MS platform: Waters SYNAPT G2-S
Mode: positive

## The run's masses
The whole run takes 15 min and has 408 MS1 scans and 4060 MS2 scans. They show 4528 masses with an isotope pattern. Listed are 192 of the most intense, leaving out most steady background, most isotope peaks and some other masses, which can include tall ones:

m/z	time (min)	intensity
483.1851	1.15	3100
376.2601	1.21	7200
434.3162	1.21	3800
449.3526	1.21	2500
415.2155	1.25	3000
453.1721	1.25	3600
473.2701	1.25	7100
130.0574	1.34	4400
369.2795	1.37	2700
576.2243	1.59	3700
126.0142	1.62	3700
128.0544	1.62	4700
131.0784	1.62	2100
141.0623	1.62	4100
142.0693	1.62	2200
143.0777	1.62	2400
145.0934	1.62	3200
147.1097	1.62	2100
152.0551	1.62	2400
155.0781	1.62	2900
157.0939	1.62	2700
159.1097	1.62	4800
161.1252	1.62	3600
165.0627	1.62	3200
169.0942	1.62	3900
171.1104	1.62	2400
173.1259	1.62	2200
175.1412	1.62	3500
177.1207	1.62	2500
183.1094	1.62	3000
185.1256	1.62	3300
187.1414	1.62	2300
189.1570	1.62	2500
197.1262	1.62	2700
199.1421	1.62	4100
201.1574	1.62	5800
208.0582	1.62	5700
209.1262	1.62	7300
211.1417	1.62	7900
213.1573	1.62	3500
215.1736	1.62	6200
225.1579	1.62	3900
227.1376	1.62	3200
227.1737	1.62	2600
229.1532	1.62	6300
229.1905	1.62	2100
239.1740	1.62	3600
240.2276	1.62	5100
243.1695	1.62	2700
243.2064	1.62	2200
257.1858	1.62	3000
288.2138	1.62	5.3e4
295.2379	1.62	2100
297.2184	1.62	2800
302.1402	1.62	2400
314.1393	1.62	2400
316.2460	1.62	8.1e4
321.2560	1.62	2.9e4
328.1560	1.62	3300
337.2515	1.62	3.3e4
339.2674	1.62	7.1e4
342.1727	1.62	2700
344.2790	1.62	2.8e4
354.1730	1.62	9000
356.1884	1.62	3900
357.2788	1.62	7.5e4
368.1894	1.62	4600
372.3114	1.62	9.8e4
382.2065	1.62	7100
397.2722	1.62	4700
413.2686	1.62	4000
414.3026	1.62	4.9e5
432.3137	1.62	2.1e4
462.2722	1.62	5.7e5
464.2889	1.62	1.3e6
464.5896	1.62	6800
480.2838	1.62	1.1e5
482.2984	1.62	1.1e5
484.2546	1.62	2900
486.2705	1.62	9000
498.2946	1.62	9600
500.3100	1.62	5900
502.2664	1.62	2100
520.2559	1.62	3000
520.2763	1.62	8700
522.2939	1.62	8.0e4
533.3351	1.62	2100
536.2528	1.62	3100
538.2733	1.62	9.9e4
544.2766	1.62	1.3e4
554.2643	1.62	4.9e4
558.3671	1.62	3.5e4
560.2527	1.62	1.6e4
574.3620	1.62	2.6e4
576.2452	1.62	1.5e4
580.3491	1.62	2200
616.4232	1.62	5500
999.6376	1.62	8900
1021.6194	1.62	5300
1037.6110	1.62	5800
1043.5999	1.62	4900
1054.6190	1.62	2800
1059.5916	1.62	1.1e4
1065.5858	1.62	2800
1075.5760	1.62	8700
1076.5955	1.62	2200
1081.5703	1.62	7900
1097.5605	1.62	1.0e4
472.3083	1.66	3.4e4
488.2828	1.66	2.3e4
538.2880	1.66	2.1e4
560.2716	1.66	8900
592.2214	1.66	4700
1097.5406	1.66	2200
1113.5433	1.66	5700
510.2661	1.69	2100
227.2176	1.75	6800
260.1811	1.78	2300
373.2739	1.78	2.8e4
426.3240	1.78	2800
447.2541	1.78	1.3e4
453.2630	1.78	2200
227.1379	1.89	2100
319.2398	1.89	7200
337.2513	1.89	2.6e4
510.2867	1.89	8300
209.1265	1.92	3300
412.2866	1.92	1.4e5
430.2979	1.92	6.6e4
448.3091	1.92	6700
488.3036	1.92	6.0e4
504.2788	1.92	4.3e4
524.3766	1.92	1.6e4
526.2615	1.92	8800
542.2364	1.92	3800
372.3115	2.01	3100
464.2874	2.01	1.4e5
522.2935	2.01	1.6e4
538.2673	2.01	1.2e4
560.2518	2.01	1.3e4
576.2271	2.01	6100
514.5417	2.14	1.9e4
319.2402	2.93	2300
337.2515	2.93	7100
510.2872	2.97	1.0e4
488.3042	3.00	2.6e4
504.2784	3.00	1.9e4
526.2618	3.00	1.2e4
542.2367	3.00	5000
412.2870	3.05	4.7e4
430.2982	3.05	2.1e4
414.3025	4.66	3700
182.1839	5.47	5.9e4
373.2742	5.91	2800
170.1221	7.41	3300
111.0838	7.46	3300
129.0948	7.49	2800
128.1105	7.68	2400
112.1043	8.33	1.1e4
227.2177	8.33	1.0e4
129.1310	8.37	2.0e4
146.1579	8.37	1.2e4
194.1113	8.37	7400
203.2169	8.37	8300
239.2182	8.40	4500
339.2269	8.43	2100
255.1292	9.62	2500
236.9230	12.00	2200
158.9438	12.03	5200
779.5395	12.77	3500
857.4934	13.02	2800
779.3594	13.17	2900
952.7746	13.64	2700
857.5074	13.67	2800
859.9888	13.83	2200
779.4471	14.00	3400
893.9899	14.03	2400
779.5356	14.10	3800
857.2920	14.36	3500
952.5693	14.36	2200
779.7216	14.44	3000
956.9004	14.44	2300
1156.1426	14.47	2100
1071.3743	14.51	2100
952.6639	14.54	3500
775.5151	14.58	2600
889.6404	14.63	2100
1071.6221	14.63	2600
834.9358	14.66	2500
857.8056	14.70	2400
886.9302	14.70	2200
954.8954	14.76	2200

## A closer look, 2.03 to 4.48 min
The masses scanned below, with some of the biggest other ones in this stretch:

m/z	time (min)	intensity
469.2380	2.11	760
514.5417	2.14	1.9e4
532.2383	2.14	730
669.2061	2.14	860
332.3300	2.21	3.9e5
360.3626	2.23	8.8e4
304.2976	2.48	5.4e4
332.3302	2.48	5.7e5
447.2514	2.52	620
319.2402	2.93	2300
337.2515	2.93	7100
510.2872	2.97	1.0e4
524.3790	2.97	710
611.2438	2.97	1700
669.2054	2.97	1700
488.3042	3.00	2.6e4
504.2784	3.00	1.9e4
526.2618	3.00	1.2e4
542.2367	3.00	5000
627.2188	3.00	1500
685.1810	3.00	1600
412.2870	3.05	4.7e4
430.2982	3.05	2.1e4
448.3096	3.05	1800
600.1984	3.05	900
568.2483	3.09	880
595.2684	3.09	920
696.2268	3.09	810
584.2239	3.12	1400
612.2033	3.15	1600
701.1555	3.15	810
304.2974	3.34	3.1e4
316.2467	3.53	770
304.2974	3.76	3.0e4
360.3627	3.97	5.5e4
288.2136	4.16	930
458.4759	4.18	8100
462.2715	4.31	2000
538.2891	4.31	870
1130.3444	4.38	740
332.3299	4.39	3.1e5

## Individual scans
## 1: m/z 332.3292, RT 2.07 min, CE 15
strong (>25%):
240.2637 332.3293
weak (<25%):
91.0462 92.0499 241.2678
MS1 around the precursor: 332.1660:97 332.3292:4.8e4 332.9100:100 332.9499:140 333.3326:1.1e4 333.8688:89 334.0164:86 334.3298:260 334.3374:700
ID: Ion formula C23H42N+; adduct and structure open. This scan alone may not settle the call.

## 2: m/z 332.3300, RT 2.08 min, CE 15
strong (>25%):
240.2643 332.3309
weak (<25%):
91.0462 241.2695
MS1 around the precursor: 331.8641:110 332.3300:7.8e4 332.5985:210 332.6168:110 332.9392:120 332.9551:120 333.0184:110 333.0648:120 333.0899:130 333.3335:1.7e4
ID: Ion formula C23H42N+; adduct and structure open. This scan alone may not settle the call.

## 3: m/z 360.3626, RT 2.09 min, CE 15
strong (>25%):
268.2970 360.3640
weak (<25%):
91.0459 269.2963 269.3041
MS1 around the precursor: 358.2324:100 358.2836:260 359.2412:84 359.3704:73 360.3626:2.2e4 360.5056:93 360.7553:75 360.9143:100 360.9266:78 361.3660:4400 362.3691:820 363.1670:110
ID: [M]+ of C25H46N; a weak lead is Cetalkonium, CCCCCCCCCCCCCCCC[N+](C)(C)Cc1ccccc1 or something close to it.
Annotated peaks:
m/z 268.2970 C18H38N+ (loss of C7H8)
m/z 360.3640 C25H46N+ precursor

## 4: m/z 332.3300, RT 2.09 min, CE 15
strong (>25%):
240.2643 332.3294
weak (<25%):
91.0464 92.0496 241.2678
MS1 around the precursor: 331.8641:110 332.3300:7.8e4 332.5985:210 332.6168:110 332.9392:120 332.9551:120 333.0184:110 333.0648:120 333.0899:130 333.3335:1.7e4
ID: Ion formula C23H42N+; adduct and structure open. This scan alone may not settle the call.

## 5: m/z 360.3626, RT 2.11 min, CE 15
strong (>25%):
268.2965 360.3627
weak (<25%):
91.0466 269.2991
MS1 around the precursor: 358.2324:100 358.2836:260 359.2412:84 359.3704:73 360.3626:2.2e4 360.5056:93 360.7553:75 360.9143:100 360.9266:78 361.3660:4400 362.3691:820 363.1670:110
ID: [M]+ of C25H46N; a weak lead is Cetalkonium, CCCCCCCCCCCCCCCC[N+](C)(C)Cc1ccccc1 or something close to it.
Annotated peaks:
m/z 268.2965 C18H38N+ (loss of C7H8)
m/z 360.3627 C25H46N+ precursor

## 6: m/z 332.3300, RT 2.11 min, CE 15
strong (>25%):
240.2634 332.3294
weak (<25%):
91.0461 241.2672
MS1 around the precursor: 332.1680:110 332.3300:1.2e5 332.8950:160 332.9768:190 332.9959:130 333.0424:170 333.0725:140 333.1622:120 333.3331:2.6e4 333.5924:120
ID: Ion formula C23H42N+; adduct and structure open. This scan alone may not settle the call.

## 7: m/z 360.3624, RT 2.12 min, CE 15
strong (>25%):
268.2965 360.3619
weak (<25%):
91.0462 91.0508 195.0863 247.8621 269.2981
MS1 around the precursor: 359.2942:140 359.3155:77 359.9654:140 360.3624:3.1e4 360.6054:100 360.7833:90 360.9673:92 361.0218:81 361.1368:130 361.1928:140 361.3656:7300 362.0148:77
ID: [M]+ of C25H46N: Cetalkonium, CCCCCCCCCCCCCCCC[N+](C)(C)Cc1ccccc1, or an isomer much like it. Class: Benzene and substituted derivatives. This scan alone may not settle the call.
Annotated peaks:
m/z 268.2965 C18H38N+ (loss of C7H8)
m/z 360.3619 C25H46N+ precursor

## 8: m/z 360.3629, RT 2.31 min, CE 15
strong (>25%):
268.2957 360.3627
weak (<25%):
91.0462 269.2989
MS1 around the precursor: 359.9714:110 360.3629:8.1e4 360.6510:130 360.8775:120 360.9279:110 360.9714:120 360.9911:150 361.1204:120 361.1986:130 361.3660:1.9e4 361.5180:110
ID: [M]+ of C25H46N; a weak lead is Cetalkonium, CCCCCCCCCCCCCCCC[N+](C)(C)Cc1ccccc1 or something close to it.
Annotated peaks:
m/z 268.2957 C18H38N+ (loss of C7H8)
m/z 360.3627 C25H46N+ precursor

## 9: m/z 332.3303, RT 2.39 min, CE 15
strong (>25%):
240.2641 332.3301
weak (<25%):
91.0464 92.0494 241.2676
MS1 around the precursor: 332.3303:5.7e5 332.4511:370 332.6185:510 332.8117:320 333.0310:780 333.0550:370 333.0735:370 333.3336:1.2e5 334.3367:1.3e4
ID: Ion formula C23H42N+; adduct and structure open. This scan alone may not settle the call.

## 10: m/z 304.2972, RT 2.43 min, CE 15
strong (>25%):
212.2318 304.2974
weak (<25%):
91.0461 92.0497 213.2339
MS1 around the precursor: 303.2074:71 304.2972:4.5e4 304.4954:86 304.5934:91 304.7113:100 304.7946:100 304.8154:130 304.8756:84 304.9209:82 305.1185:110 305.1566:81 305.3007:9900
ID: Ion formula C21H38N+; adduct and structure open. This scan alone may not settle the call.

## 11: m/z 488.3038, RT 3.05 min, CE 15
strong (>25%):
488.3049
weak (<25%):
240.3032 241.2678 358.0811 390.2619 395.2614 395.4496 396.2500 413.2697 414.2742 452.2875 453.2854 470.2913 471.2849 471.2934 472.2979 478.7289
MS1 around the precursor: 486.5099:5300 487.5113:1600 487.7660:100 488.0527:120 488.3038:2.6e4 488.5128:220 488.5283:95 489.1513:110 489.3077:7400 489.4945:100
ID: Mass differences fit H2O to 470.2913, C2H5NO2 to 413.2697. Tentative formulas, best first: C28H42NO6+, score 0.44. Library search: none.

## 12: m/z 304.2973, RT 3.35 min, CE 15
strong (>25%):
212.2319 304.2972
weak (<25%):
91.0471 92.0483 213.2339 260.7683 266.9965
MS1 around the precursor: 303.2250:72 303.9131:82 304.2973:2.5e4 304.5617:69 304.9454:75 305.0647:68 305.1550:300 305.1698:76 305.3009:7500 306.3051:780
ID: Ion formula C21H38N+; adduct and structure open. This scan alone may not settle the call.

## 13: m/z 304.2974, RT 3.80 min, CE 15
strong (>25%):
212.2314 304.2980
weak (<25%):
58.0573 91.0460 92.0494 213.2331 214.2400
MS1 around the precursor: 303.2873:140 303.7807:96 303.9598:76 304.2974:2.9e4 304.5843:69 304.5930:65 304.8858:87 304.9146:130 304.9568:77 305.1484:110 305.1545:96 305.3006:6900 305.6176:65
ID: Ion formula C21H38N+; adduct and structure open. This scan alone may not settle the call.

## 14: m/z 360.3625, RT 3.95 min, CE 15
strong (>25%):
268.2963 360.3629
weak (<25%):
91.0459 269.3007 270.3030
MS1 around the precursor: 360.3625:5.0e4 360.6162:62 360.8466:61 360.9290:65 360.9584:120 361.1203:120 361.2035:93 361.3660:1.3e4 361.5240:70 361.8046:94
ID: [M]+ of C25H46N; a weak lead is Cetalkonium, CCCCCCCCCCCCCCCC[N+](C)(C)Cc1ccccc1 or something close to it.
Annotated peaks:
m/z 268.2963 C18H38N+ (loss of C7H8)
m/z 360.3629 C25H46N+ precursor

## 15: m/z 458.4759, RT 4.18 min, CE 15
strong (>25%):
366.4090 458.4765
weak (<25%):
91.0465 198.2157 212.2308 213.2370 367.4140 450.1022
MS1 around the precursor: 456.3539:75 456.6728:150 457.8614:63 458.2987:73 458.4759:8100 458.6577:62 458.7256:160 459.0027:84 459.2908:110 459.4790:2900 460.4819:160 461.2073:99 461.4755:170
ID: Tentative formulas, best first: C32H60N+, score 0.10. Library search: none.

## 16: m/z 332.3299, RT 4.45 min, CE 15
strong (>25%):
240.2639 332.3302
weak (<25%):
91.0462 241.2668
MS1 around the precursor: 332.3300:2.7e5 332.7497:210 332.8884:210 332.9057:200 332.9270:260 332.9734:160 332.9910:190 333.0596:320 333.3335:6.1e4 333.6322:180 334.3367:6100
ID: Ion formula C23H42N+; adduct and structure open. This scan alone may not settle the call.

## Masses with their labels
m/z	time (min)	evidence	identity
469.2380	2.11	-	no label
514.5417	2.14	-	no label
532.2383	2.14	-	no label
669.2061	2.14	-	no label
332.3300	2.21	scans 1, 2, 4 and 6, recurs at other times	probably C23H42N+ (perhaps background, or a peak's tail)
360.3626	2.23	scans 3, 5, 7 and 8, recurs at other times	likely Cetalkonium or an isomer, C25H46N [M]+, usually a lab contaminant (perhaps background, or a peak's tail)
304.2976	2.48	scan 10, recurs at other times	probably C21H38N+ (perhaps background, or a peak's tail)
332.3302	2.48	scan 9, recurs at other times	probably C23H42N+ (perhaps background, or a peak's tail)
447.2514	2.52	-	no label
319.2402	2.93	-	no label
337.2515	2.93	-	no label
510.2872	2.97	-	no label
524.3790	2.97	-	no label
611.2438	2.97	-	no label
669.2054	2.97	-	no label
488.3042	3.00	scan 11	no label
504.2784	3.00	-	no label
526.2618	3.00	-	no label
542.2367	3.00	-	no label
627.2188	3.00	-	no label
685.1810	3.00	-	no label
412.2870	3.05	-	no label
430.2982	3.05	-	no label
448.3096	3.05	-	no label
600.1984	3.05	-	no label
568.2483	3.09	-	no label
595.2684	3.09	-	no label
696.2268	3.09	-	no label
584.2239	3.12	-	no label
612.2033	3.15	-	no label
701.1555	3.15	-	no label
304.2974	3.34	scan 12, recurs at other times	probably C21H38N+ (perhaps background, or a peak's tail)
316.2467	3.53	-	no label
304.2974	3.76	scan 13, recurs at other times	probably C21H38N+ (perhaps background, or a peak's tail)
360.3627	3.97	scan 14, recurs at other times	tentatively Cetalkonium or an isomer, C25H46N [M]+, usually a lab contaminant (perhaps background, or a peak's tail)
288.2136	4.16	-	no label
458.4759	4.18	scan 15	no label
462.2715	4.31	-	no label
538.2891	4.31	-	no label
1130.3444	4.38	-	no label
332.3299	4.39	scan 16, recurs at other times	probably C23H42N+ (perhaps background, or a peak's tail)